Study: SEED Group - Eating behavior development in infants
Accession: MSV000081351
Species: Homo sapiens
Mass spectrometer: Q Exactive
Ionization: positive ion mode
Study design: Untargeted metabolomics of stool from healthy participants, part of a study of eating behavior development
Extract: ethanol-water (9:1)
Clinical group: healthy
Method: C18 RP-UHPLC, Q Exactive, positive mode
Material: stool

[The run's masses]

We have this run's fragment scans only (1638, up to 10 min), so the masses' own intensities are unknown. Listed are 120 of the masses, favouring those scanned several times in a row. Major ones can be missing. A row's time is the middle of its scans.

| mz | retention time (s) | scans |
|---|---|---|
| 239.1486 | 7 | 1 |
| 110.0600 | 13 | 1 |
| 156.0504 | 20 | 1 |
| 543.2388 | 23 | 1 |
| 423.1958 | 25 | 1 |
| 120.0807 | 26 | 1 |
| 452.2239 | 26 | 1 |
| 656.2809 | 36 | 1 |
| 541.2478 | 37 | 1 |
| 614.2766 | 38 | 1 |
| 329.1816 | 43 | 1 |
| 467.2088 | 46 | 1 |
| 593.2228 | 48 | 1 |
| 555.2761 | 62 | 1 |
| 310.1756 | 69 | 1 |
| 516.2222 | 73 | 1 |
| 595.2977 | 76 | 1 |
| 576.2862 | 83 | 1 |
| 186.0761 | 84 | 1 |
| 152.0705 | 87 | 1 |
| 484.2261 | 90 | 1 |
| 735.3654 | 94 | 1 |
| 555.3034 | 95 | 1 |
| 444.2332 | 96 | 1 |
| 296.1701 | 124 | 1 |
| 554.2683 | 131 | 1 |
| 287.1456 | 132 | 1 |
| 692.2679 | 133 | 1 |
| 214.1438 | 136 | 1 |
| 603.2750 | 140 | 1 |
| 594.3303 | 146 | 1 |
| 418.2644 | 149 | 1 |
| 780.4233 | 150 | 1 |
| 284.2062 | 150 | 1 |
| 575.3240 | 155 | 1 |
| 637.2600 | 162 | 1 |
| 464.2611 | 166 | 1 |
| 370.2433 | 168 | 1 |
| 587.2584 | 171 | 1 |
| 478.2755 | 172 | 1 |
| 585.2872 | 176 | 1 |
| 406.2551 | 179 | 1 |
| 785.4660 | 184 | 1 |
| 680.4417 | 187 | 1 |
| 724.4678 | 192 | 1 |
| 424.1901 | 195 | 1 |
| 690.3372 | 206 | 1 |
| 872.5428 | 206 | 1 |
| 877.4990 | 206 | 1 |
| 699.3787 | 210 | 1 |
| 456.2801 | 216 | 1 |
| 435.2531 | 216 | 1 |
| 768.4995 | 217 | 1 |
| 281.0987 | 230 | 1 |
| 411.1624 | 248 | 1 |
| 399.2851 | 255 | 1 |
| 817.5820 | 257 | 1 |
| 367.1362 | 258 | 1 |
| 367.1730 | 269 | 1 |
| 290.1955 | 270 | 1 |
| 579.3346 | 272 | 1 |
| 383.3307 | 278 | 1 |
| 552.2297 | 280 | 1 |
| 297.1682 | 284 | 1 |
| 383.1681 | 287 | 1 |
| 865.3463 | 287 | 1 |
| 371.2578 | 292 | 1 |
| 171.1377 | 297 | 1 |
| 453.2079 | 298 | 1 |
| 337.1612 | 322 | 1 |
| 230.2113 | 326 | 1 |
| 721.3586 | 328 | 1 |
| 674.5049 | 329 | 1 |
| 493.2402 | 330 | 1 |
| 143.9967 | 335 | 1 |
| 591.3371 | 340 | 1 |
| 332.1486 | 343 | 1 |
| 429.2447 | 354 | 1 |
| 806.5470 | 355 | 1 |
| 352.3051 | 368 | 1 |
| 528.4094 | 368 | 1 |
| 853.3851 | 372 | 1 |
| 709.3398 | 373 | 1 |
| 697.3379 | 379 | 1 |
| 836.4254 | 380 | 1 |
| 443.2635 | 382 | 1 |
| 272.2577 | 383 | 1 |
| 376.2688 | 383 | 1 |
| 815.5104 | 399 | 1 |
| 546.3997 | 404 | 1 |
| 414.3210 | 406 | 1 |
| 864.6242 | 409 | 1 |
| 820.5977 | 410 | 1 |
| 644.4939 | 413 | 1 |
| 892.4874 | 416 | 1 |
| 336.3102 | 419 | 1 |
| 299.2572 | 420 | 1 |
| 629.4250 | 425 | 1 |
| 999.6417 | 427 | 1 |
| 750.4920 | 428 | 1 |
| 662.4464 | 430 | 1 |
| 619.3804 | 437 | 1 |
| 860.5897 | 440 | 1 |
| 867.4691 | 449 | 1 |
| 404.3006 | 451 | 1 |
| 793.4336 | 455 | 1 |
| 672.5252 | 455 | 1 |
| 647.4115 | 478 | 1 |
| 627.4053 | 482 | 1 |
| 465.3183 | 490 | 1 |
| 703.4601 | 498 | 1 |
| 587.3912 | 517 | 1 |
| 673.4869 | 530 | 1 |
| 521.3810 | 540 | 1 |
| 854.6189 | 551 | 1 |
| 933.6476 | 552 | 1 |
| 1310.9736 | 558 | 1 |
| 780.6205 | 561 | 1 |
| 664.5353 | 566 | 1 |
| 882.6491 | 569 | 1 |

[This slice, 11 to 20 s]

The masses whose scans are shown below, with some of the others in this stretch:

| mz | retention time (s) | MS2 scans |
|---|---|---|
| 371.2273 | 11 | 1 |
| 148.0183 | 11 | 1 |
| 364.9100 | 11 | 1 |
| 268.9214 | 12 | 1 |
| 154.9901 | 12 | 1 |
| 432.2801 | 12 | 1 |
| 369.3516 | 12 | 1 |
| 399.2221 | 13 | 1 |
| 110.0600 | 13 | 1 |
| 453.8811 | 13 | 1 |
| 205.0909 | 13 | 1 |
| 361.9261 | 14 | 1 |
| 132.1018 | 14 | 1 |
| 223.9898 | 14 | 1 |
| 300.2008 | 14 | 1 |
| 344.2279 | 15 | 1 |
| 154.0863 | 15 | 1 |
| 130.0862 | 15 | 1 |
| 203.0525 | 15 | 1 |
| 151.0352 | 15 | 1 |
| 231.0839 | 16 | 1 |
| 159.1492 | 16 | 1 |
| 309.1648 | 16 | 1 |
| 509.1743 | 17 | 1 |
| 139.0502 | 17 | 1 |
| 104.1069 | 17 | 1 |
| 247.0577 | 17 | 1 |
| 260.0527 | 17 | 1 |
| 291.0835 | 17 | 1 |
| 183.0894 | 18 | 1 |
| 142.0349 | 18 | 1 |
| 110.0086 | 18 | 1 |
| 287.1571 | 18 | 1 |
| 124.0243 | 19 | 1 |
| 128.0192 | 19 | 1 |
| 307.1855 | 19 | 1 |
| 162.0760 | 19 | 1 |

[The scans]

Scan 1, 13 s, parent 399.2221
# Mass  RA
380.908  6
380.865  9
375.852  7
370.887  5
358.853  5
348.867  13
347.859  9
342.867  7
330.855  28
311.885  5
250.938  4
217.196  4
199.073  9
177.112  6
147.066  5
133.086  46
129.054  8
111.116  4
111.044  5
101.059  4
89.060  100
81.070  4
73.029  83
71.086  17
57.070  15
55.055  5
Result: Tentative composition C17H35O10+.
Candidates for C17H34O10 [M+H]+, with the chance of each: O=C(O)CCOCCOCCOCCOCCOCCOCCOCCO: 0.36; something else: 0.64
Assigned peaks: 55.055 C4H7+; 57.070 C4H9+; 71.086 C5H11+; 73.029 C3H5O2+; 81.070 C6H9+; 89.060 C4H9O2+; 101.059 C5H9O2+; 111.044 C6H7O2+; 111.116 C8H15+; 129.054 C6H9O3+; 147.066 C6H11O4+; 177.112 C8H17O4+

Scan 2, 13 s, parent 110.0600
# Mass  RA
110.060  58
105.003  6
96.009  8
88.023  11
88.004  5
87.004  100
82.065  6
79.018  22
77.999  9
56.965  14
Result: Tentative composition C6H8NO+. This scan alone may not settle the call. Much of the strong signal is not assigned to this ion.

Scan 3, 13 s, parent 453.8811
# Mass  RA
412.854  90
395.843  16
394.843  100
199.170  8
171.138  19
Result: Likely inorganic or metal-containing ion.

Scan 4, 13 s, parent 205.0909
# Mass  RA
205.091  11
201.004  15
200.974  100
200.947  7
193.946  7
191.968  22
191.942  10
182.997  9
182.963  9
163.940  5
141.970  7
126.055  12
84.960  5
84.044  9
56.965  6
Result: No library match. Formula: undetermined.

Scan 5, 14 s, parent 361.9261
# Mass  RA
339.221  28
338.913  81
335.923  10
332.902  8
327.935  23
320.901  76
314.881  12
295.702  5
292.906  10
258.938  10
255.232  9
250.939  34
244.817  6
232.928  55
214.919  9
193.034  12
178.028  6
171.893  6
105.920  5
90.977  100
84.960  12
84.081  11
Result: Likely inorganic or metal-containing ion.

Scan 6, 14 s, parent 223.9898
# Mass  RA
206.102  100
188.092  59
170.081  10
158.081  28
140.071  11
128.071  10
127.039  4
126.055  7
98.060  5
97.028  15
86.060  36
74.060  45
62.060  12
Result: Likely inorganic or metal-containing ion. This scan alone may not settle the call.

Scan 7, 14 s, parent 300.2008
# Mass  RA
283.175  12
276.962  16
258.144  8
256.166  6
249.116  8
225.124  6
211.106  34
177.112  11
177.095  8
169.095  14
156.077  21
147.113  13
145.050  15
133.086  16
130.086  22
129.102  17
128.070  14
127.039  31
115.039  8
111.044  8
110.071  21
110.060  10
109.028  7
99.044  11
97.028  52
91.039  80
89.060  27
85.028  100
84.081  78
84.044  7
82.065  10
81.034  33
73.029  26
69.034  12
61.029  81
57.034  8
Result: Tentative composition C12H30NO7+. This scan alone may not settle the call.
Assigned peaks: 57.034 C3H5O+; 61.029 C2H5O2+; 69.034 C4H5O+; 73.029 C3H5O2+; 81.034 C5H5O+; 85.028 C4H5O2+; 89.060 C4H9O2+; 91.039 C3H7O3+; 97.028 C5H5O2+; 99.044 C5H7O2+; 109.028 C6H5O2+; 111.044 C6H7O2+; 115.039 C5H7O3+; 127.039 C6H7O3+; 145.050 C6H9O4+; 283.175 C12H27O7+

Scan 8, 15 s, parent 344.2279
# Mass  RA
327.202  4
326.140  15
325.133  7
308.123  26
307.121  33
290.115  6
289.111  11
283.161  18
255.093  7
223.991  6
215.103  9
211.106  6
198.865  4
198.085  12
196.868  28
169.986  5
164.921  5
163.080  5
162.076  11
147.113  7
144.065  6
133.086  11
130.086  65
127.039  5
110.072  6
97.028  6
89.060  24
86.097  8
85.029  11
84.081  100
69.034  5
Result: Ion formula C14H34NO8+; adduct and structure open. This scan alone may not settle the call.
Assigned peaks: 69.034 C4H5O+; 85.029 C4H5O2+; 89.060 C4H9O2+; 97.028 C5H5O2+; 127.039 C6H7O3+; 162.076 C6H12NO4+; 327.202 C14H31O8+

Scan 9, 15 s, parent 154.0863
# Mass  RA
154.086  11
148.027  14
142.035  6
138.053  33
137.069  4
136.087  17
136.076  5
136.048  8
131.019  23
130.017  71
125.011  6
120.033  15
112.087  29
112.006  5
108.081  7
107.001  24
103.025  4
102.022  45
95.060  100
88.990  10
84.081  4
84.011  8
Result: Tentative composition C8H12NO2+. This scan alone may not settle the call. Much of the strong signal is not assigned to this ion.

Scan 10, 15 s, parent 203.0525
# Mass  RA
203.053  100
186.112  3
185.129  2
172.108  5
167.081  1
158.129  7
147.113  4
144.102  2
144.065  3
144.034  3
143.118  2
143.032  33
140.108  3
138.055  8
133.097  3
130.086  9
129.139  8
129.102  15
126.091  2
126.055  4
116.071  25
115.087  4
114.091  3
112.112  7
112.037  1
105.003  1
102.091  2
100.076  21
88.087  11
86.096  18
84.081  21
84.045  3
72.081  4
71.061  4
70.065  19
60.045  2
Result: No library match. Formula: undetermined. Neutral losses: C2H4O2 to 143.032. Small ions: 138.055 C7H8NO2+, 126.055 C6H8NO2+, 84.045 C4H6NO+, 71.061 C3H7N2+, 60.045 C2H6NO+.

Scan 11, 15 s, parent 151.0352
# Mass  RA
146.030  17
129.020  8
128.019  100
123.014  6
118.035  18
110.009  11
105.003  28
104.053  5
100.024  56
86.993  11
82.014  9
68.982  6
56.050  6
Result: Probably not a sample metabolite as such: magnesium adduct ion, MgC5H7N2O2+.

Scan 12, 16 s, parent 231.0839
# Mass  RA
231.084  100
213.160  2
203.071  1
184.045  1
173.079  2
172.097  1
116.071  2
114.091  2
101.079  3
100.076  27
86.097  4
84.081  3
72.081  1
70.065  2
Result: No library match. Formula: undetermined. Small ions: 100.076 C5H10NO+, 84.081 C5H10N+, 70.065 C4H8N+.

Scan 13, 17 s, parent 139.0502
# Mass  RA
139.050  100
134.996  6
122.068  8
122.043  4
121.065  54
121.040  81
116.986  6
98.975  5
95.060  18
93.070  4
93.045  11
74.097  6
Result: [M+H]+ of C6H6N2O2; best candidate, uncertain: Urocanic acid, O=C(O)C=Cc1cnc[nH]1.
Candidates for C6H6N2O2 [M+H]+, with the chance of each: Urocanic acid, O=C(O)C=Cc1cnc[nH]1: 0.62; something else: 0.38
Assigned peaks: 93.045 C5H5N2+; 95.060 C5H7N2+; 121.040 C6H5N2O+; 139.050 C6H7N2O2+ precursor

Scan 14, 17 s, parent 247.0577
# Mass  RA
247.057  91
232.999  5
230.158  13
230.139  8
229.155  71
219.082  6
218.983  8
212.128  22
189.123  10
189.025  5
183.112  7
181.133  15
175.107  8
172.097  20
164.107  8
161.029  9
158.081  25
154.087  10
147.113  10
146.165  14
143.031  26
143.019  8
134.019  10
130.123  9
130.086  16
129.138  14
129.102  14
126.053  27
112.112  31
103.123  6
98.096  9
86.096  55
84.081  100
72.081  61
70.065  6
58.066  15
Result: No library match. Formula: undetermined. Small ions: 158.081 C7H12NO3+, 130.086 C6H12NO2+, 98.096 C6H12N+, 86.096 C5H12N+, 84.081 C5H10N+, 72.081 C4H10N+, 70.065 C4H8N+, 58.066 C3H8N+.

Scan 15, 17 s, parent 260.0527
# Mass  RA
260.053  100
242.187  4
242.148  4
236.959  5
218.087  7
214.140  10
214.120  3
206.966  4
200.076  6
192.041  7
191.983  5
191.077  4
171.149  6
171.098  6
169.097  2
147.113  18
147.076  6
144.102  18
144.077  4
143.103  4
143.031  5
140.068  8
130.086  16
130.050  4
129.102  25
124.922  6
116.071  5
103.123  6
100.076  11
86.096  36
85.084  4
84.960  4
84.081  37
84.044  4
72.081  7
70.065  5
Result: Likely inorganic or metal-containing ion. This scan alone may not settle the call.

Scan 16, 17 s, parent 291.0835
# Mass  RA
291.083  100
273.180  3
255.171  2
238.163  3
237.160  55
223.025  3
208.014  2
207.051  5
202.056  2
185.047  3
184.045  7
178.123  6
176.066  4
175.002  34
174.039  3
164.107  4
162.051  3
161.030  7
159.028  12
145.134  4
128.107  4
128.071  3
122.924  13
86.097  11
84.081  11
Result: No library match. Formula: undetermined. Small ions: 128.107 C7H14NO+, 86.097 C5H12N+, 84.081 C5H10N+.

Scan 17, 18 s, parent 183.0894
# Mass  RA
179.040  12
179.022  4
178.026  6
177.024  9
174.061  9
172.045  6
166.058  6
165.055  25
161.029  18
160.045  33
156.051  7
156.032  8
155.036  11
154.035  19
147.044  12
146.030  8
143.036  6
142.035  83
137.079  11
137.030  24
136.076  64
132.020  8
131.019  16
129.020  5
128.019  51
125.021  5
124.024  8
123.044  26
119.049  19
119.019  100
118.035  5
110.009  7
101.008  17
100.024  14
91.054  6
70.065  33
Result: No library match. Formula: undetermined. Small ions: 136.076 C8H10NO+, 123.044 C7H7O2+, 91.054 C7H7+, 70.065 C4H8N+.

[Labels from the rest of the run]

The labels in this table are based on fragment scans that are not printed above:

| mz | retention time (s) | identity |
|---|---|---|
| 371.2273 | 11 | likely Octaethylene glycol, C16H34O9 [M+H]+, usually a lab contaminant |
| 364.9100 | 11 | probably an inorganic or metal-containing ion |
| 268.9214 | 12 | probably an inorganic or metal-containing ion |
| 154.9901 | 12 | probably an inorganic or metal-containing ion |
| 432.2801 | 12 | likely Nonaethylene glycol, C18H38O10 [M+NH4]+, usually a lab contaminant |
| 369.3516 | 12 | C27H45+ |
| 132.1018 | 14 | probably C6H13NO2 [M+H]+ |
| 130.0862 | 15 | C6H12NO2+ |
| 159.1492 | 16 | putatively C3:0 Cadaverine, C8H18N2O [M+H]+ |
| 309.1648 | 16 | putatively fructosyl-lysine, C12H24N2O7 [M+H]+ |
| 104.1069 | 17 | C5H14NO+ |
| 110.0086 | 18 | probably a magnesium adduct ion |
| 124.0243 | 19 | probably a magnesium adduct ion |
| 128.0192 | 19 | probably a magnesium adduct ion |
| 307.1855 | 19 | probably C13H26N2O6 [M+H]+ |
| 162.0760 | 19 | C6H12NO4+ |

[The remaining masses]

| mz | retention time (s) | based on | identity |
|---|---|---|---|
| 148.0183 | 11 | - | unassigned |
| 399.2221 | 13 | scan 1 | tentatively C17H35O10+ |
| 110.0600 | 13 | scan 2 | tentatively C6H8NO+ (the spectrum may be mixed) |
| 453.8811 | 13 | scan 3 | probably an inorganic or metal-containing ion |
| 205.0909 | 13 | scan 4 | unassigned |
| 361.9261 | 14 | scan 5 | probably an inorganic or metal-containing ion |
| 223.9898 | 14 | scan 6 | probably an inorganic or metal-containing ion |
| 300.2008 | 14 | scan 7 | tentatively C12H30NO7+ |
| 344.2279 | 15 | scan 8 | probably C14H34NO8+ |
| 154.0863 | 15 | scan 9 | tentatively C8H12NO2+ (the spectrum may be mixed) |
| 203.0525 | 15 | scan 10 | unassigned |
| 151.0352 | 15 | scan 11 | probably a magnesium adduct ion |
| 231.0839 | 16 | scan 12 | unassigned |
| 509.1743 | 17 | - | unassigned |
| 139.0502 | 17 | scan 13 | tentatively Urocanic acid, C6H6N2O2 [M+H]+ |
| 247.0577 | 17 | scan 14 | unassigned |
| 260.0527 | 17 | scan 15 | probably an inorganic or metal-containing ion |
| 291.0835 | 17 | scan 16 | unassigned |
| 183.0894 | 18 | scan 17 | unassigned |
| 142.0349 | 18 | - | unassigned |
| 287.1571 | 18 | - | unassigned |